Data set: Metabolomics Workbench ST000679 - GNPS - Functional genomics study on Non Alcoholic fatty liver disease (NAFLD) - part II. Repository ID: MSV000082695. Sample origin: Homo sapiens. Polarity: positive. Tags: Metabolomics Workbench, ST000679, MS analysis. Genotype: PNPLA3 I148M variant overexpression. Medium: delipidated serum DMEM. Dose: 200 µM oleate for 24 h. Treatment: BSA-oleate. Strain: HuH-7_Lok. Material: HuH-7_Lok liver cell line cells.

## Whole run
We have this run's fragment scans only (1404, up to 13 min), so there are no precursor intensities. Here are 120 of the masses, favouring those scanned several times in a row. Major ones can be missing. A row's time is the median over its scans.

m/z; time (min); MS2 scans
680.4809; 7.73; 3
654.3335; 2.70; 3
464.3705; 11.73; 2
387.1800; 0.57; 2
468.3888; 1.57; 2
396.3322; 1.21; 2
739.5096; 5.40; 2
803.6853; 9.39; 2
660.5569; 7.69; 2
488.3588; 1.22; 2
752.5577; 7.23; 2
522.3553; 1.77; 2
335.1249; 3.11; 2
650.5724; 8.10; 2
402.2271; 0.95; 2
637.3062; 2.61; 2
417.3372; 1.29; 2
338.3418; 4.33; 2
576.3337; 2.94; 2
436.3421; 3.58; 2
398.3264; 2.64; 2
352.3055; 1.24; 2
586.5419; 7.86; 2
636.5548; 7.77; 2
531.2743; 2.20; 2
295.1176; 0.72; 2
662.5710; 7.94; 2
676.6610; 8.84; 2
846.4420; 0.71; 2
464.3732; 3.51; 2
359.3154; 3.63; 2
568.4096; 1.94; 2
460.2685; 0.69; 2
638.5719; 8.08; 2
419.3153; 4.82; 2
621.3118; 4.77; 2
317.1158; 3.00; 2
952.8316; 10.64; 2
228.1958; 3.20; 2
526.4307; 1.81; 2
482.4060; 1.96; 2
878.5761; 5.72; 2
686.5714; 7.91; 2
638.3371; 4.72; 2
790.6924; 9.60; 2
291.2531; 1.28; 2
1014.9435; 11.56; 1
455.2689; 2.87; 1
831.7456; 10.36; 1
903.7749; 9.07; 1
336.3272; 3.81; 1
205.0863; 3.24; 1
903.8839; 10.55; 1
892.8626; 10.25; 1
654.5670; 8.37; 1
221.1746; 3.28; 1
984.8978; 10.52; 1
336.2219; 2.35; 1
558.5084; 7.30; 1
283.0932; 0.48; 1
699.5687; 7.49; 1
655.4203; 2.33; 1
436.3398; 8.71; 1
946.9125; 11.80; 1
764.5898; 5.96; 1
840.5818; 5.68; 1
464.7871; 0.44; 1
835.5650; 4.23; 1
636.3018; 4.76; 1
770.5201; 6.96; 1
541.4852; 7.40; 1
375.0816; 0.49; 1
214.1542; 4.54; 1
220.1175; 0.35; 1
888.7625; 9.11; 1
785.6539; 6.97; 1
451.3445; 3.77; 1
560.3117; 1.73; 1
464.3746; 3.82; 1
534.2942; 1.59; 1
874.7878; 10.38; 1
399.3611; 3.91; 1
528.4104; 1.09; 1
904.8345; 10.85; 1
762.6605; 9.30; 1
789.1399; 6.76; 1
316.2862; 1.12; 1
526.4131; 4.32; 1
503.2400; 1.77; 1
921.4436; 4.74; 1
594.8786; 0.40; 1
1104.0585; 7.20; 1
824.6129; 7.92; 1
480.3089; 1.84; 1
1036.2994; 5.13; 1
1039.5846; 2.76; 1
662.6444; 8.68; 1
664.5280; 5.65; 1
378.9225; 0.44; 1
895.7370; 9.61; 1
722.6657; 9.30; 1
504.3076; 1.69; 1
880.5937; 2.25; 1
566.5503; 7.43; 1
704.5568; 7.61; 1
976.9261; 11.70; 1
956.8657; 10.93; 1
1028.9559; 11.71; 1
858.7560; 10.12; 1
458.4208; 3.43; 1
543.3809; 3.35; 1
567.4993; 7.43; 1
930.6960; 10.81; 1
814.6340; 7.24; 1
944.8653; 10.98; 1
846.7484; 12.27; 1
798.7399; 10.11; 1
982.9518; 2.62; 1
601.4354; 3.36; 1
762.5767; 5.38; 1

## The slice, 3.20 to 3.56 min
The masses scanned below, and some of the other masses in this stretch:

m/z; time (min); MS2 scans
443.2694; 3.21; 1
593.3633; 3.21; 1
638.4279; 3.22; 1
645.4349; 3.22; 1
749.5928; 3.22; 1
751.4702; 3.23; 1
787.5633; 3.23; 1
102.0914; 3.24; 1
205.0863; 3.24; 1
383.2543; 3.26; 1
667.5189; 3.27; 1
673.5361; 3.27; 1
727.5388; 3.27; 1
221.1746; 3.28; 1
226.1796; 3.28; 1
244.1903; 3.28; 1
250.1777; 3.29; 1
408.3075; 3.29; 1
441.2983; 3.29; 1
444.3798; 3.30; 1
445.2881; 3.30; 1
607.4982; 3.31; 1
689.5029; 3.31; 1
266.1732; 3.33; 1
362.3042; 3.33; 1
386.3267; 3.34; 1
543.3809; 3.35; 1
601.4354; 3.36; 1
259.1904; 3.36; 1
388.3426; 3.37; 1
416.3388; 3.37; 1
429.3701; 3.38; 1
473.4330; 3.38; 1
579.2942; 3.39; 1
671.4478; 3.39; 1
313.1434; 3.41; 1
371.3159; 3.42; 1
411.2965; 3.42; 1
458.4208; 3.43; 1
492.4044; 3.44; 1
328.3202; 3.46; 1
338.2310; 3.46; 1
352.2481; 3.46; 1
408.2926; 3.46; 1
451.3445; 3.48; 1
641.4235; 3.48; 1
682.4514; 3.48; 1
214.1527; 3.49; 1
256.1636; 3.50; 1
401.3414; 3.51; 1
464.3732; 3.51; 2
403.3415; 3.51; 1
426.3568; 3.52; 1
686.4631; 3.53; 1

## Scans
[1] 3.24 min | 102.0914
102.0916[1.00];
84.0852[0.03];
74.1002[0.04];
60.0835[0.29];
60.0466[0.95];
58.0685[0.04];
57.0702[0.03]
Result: Tentative composition C5H12NO+.

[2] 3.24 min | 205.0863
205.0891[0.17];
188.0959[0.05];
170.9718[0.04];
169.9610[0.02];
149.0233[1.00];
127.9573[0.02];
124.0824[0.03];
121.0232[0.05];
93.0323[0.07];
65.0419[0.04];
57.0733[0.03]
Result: [M+H-H2O]+ of C12H14O4, probably Monobutyl phthalate, CCCCOC(=O)c1ccccc1C(=O)O. Class: Benzene and substituted derivatives. A better scan would help confirm this.
Assigned peaks: 149.0233 C8H5O3+ (*C(=O)c1ccccc1C(=O)O)
Ranked candidates for C12H14O4 [M+H-H2O]+: Monobutyl phthalate, CCCCOC(=O)c1ccccc1C(=O)O 0.74 | not listed 0.26

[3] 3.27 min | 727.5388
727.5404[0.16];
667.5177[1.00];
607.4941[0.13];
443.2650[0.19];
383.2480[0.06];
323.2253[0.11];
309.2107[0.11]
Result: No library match. Formula candidates: C40H76N2O7P+ 0.23. Losses from the precursor: C2H4O2 to 667.5177.

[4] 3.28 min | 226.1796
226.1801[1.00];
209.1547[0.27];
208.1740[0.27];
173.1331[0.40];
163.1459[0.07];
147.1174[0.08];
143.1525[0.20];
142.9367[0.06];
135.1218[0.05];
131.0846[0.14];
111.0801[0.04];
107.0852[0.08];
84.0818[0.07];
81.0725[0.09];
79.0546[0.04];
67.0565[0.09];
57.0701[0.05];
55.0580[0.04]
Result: The ion is C13H24NO2+.
Assigned peaks: 226.1801 C13H24NO2+ (precursor) | 209.1547 C13H21O2+ loss of NH3 | 173.1331 C13H17+ loss of 2 H2O + NH3 | 147.1174 C11H15+ | 131.0846 C10H11+ | 111.0801 C7H11O+ | 107.0852 C8H11+ | 84.0818 C5H10N+ | 79.0546 C6H7+ | 57.0701 C4H9+

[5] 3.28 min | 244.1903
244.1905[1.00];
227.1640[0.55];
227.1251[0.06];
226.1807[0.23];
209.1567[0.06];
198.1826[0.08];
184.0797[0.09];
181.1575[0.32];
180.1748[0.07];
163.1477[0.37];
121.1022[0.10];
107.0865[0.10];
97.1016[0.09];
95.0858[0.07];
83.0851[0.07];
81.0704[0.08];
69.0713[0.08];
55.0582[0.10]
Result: The ion is C13H26NO3+.
Assigned peaks: 244.1905 C13H26NO3+ (precursor) | 227.1640 C13H23O3+ loss of NH3 | 226.1807 C13H24NO2+ loss of H2O | 181.1575 C12H21O+ loss of CH5NO2 | 180.1748 C12H22N+ loss of CH2O2 + H2O | 163.1477 C12H19+ | 121.1022 C9H13+ | 107.0865 C8H11+ | 97.1016 C7H13+ | 95.0858 C7H11+ | 83.0851 C6H11+ | 81.0704 C6H9+

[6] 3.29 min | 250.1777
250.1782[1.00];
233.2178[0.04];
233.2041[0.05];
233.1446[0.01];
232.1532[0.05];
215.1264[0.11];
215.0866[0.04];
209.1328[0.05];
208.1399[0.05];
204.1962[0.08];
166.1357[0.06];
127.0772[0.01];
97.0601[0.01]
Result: The ion is C13H25NNaO2+. This ion alone may not settle the call.

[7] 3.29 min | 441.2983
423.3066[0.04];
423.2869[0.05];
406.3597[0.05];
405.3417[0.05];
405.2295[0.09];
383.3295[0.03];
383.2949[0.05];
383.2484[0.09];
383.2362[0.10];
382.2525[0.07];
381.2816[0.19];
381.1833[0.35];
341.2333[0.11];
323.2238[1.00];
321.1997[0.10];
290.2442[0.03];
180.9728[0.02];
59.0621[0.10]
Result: Tentative composition C26H42NaO4+. This ion alone may not settle the call.
Assigned peaks: 423.2869 C26H40NaO3+ loss of H2O | 383.2949 C26H39O2+ | 323.2238 C19H31O4+

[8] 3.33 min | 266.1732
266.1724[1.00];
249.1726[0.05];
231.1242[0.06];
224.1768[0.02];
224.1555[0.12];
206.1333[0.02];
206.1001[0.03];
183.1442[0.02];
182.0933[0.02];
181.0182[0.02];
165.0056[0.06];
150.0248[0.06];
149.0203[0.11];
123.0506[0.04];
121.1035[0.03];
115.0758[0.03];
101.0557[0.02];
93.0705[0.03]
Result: The ion is C13H25NNaO3+. This ion alone may not settle the call.

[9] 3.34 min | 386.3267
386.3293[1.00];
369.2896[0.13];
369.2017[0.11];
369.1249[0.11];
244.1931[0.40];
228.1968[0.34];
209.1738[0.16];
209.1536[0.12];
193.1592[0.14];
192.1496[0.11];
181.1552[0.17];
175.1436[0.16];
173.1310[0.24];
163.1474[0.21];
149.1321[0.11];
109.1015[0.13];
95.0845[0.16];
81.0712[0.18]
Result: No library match. No confident formula. By mass alone: 149.1321 C11H17+, 109.1015 C8H13+.

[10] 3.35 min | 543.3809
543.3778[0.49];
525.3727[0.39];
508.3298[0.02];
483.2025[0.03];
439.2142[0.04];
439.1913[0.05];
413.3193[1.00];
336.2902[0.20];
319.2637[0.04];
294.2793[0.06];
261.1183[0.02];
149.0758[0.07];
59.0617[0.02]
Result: Ion C29H55N2O5S+, likely [M+H]+ of C29H54N2O5S; structure open. Class: Fatty Acyls.
Assigned peaks: 543.3778 C29H55N2O5S+ (precursor) | 525.3727 C29H53N2O4S+ loss of H2O | 413.3193 C23H45N2O2S+ | 336.2902 C21H38NO2+ | 319.2637 C21H35O2+ | 294.2793 C19H36NO+
Ranked candidates for C29H54N2O5S [M+H]+: CCCCCCCCC=CCCCCCCCC(=O)SCCNC(=O)CCNC(=O)C(O)C(C)(C)CO (in silico) 0.17 | not listed 0.83

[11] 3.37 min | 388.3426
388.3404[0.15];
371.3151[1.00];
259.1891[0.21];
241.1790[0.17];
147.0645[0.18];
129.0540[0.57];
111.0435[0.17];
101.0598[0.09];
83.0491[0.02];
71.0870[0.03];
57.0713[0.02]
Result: The ion is C22H46NO4+. Class: Fatty Acyls.
Assigned peaks: 388.3404 C22H46NO4+ (precursor) | 371.3151 C22H43O4+ loss of NH3 | 259.1891 C14H27O4+ | 147.0645 C6H11O4+ | 129.0540 C6H9O3+ | 111.0435 C6H7O2+ | 101.0598 C5H9O2+

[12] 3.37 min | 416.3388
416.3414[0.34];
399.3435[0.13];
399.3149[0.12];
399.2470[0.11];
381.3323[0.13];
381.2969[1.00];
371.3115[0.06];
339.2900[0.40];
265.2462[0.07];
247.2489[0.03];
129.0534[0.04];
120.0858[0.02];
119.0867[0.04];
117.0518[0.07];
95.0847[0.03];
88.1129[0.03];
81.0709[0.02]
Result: The ion is C23H46NO5+. A better scan would help confirm this.

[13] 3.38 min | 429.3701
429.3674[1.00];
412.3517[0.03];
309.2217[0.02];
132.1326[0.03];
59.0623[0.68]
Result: The ion is C24H49N2O4+. This ion alone may not settle the call.

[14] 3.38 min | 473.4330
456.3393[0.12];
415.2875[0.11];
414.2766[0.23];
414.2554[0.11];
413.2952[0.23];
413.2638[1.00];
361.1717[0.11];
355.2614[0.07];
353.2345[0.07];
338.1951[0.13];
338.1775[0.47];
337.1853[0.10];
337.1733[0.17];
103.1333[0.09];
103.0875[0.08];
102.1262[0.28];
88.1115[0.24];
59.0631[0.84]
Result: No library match. No confident formula. By mass alone: 103.0875 C4H11N2O+, 88.1115 C5H14N+.

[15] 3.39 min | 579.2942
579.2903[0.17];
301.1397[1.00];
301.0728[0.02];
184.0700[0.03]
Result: The ion is C32H44NaO8+.
Assigned peaks: 579.2903 C32H44NaO8+ (precursor) | 301.1397 C16H22NaO4+

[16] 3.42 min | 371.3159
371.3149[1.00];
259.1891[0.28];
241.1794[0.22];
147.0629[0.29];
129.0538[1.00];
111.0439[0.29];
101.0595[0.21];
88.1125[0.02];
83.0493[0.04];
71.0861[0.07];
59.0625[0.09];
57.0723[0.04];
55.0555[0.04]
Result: Neutral formula C22H42O4 ([M+H]+); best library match Di(2-ethylhexyl) adipate, SMILES CCCCC(CC)COC(=O)CCCCC(=O)OCC(CC)CCCC. Belongs to Lipids and lipid-like molecules > Fatty Acyls.
Assigned peaks: 371.3149 C22H43O4+ (precursor) | 259.1891 C14H27O4+ (*OC(=O)CCCCC(=O)OCC(CC)CCCC) | 241.1794 C14H25O3+ (*C(=O)CCCCC(=O)OCC(CC)CCCC) | 129.0538 C6H9O3+ | 111.0439 C6H7O2+ | 101.0595 C5H9O2+ | 83.0493 C5H7O+ | 71.0861 C5H11+

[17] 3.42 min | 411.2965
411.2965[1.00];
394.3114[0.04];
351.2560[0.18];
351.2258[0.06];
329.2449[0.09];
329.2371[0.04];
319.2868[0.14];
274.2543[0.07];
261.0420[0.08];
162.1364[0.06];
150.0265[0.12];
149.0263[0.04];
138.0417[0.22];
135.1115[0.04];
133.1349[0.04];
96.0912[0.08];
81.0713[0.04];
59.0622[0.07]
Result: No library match. No confident formula.

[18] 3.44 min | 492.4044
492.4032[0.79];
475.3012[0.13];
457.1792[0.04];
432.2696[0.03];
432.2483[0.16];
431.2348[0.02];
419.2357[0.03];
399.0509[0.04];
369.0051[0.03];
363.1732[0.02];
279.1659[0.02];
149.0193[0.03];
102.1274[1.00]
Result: Tentative composition C30H54NO4+. A better scan would help confirm this.

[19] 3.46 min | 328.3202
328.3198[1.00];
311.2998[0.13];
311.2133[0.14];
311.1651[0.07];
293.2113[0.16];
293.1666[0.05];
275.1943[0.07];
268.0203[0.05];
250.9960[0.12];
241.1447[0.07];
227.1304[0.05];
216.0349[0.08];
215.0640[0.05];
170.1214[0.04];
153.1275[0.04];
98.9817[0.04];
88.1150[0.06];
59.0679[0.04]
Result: Tentative composition C20H42NO2+. A better scan would help confirm this.

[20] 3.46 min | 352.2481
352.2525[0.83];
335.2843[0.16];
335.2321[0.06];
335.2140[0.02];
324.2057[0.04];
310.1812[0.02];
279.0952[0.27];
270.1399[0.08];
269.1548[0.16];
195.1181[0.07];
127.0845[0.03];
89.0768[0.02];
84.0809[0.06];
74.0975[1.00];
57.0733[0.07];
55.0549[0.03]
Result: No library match. Formula candidates: C20H34NO4+ 0.20. By mass alone: 84.0809 C5H10N+, 74.0975 C4H12N+.

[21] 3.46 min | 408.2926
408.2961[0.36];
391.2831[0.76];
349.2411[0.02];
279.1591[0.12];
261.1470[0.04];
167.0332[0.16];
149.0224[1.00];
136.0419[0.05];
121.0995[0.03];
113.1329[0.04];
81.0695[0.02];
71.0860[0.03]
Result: Tentative composition C24H42NO2S+. A better scan would help confirm this. Much of the strong signal is not assigned to this ion.

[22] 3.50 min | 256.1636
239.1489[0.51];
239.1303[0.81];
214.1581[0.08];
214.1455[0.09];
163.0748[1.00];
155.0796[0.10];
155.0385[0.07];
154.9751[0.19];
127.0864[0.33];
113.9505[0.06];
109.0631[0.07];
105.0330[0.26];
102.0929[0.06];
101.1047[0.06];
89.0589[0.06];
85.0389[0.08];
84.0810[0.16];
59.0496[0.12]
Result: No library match. No confident formula. By mass alone: 89.0589 C4H9O2+, 85.0389 C3H5N2O+, 84.0810 C5H10N+, 59.0496 C3H7O+.

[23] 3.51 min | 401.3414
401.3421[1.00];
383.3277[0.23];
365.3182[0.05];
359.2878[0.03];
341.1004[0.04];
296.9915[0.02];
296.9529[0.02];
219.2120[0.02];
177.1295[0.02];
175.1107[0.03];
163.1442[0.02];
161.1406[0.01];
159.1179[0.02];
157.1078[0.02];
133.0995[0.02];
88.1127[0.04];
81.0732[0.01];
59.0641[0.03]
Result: Ion C27H45O2+, likely [M+H]+ of C27H44O2; structure open.

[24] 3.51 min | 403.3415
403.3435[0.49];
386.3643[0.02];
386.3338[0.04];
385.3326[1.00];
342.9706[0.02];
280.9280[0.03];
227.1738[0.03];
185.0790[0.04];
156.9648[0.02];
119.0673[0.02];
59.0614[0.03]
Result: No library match. Formula candidates: C23H47O5+ 0.70; C24H43N4O+ 0.12. Top candidate: [M+H]+ of C23H46O5.

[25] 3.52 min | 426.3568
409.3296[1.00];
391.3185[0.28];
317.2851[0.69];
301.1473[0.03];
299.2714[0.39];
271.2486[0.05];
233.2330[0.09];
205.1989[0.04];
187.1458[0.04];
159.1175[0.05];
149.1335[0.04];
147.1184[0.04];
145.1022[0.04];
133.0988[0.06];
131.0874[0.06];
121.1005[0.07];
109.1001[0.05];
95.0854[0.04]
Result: The ion is C25H48NO4+. Class: Glycerolipids.
Assigned peaks: 409.3296 C25H45O4+ loss of NH3 | 391.3185 C25H43O3+ loss of H2O + NH3 | 317.2851 C22H37O+ | 299.2714 C22H35+ | 159.1175 C12H15+ | 145.1022 C11H13+ | 121.1005 C9H13+ | 109.1001 C8H13+ | 95.0854 C7H11+

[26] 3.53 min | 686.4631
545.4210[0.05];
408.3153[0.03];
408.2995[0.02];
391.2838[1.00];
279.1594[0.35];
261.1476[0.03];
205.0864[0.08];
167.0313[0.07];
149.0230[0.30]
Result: Tentative composition C40H64NO8+. This ion alone may not settle the call.
Assigned peaks: 545.4210 C34H57O5+ | 391.2838 C24H39O4+ | 279.1594 C16H23O4+ | 205.0864 C12H13O3+ | 149.0230 C8H5O3+

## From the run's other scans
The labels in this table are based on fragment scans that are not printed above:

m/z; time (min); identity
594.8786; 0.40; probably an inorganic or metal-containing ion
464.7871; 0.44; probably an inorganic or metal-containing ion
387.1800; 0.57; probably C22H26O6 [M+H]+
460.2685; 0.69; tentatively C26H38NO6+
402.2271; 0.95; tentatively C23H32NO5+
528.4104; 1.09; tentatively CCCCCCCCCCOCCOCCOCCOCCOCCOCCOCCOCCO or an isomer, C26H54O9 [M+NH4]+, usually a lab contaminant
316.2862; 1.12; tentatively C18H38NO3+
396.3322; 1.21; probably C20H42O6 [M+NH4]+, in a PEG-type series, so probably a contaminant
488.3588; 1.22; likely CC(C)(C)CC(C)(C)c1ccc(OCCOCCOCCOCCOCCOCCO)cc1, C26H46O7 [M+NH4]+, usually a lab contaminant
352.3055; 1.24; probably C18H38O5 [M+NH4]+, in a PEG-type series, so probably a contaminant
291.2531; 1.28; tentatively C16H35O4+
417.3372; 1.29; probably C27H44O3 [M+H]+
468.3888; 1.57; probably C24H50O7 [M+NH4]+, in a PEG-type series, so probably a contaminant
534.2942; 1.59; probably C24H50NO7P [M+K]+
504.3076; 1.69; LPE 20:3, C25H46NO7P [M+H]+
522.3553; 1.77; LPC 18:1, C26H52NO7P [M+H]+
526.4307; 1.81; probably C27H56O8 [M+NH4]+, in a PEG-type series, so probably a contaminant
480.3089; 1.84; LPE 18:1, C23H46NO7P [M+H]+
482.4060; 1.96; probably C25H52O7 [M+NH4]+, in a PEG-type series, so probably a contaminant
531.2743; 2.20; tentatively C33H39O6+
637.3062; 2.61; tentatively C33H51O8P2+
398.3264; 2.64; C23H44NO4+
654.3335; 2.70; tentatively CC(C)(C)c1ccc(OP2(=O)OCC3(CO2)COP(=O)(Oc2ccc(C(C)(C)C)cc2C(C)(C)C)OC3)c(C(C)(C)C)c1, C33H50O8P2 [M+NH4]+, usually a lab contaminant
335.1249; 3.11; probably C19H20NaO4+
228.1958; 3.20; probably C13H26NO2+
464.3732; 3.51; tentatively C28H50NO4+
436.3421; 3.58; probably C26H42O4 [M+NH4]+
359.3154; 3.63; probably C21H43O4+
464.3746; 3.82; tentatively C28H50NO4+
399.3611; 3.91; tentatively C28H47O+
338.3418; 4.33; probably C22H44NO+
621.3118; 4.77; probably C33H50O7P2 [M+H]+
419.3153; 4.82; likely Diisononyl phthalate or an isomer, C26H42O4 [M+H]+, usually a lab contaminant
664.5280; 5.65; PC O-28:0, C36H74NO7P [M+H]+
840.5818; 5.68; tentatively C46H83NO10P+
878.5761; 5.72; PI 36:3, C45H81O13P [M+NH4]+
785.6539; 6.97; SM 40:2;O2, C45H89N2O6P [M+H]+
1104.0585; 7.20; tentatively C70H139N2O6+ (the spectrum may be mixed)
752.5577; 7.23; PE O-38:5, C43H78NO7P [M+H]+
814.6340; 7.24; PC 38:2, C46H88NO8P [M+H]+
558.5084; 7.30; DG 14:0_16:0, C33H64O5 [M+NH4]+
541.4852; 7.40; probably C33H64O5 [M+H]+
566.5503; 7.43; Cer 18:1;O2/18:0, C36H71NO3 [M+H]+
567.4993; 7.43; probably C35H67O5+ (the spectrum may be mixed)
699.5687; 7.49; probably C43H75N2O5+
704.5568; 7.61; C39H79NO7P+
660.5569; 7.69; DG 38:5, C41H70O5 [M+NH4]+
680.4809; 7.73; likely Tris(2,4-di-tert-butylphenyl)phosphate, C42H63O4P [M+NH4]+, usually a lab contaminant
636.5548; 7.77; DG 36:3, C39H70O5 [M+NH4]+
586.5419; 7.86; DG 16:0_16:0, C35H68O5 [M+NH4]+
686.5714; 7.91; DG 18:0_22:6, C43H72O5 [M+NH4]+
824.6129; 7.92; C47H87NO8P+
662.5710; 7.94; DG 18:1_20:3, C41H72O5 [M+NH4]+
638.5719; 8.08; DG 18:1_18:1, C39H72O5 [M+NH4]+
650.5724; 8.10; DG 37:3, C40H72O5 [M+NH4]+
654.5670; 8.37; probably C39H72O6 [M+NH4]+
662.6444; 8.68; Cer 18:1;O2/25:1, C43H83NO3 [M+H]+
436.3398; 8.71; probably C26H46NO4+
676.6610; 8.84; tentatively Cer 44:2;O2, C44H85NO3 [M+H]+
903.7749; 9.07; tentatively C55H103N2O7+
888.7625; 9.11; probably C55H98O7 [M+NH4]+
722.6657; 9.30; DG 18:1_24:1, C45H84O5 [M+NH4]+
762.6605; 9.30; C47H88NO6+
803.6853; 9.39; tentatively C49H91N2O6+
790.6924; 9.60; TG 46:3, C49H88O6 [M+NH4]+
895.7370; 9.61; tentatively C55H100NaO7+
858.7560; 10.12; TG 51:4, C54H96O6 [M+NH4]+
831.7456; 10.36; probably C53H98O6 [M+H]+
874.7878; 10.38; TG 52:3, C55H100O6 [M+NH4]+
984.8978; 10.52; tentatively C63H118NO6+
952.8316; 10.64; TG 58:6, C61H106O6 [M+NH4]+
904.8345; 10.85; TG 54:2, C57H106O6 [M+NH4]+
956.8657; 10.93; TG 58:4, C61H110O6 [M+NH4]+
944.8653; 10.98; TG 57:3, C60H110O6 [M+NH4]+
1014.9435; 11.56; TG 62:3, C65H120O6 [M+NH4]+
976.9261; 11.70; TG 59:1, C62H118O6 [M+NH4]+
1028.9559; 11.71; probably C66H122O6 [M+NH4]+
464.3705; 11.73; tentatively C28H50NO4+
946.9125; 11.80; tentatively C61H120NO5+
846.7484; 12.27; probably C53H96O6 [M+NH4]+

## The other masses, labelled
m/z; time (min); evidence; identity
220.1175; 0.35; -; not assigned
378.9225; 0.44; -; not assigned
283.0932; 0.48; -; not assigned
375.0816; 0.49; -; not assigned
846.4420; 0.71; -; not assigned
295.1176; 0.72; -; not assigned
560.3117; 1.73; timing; probably [M+K]+ of the molecule that gives 522.3553 (LPC 18:1)
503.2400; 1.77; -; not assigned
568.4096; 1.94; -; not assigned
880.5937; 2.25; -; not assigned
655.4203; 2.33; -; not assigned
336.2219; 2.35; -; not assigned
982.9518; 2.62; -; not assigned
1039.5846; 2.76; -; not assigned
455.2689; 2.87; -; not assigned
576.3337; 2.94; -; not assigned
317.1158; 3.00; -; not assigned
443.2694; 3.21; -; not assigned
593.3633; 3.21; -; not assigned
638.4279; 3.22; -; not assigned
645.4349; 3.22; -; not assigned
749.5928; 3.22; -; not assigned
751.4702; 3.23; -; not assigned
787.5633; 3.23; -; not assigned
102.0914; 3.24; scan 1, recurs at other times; tentatively C5H12NO+ (perhaps background, or a peak's tail)
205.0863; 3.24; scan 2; likely Monobutyl phthalate, C12H14O4 [M+H-H2O]+, usually a lab contaminant
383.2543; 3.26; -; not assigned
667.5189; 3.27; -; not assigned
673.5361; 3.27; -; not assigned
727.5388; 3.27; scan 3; not assigned
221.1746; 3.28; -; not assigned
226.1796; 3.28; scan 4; C13H24NO2+
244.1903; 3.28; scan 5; C13H26NO3+
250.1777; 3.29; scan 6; probably C13H25NNaO2+
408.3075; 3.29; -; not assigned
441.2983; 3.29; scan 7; tentatively C26H42NaO4+
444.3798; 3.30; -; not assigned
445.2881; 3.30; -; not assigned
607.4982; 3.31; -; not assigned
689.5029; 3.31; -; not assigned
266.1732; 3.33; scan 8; probably C13H25NNaO3+
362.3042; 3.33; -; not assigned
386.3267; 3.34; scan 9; not assigned
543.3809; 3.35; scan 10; probably C29H54N2O5S [M+H]+
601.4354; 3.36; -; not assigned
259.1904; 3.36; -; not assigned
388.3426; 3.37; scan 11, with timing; probably [M+NH4]+ of the molecule that gives 371.3159 (putatively Di(2-ethylhexyl) adipate), usually a lab contaminant
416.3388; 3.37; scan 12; probably C23H46NO5+
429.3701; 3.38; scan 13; probably C24H49N2O4+
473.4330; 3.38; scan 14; not assigned
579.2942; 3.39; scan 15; C32H44NaO8+
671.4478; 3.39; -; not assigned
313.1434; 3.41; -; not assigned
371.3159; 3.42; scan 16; putatively Di(2-ethylhexyl) adipate, C22H42O4 [M+H]+, usually a lab contaminant
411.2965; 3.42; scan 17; not assigned
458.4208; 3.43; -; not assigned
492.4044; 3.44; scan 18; tentatively C30H54NO4+
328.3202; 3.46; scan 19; tentatively C20H42NO2+
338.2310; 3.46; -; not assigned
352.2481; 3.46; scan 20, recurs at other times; not assigned (perhaps background, or a peak's tail)
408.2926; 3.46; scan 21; tentatively C24H42NO2S+ (the spectrum may be mixed)
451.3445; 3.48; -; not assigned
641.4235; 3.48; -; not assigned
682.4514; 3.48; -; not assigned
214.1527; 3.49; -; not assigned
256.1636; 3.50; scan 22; not assigned
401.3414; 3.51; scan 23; probably C27H44O2 [M+H]+
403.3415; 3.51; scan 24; not assigned
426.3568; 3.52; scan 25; C25H48NO4+
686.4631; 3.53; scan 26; tentatively C40H64NO8+
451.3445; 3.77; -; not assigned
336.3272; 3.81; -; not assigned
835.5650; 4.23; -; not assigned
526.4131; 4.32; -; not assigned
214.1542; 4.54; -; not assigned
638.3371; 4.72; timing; probably [M+NH4]+ of the molecule that gives 621.3118 (C33H50O7P2)
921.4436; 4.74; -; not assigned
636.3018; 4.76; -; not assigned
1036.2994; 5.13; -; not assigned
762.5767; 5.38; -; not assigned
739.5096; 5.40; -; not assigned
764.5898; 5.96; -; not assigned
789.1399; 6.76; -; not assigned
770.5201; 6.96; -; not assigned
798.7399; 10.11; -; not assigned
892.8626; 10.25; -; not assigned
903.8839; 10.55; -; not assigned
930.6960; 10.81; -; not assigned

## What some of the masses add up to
- At 1.77 min, 2 masses probably come from one molecule, LPC 18:1 (C26H52NO7P): 522.3553 [M+H]+ and 560.3117 [M+K]+.
- At 3.42 min, 2 masses probably come from one molecule, putatively Di(2-ethylhexyl) adipate (C22H42O4), usually a lab contaminant: 371.3159 [M+H]+ and 388.3426 [M+NH4]+.
- At 4.77 min, 2 masses probably come from one molecule, C33H50O7P2: 621.3118 [M+H]+ and 638.3371 [M+NH4]+.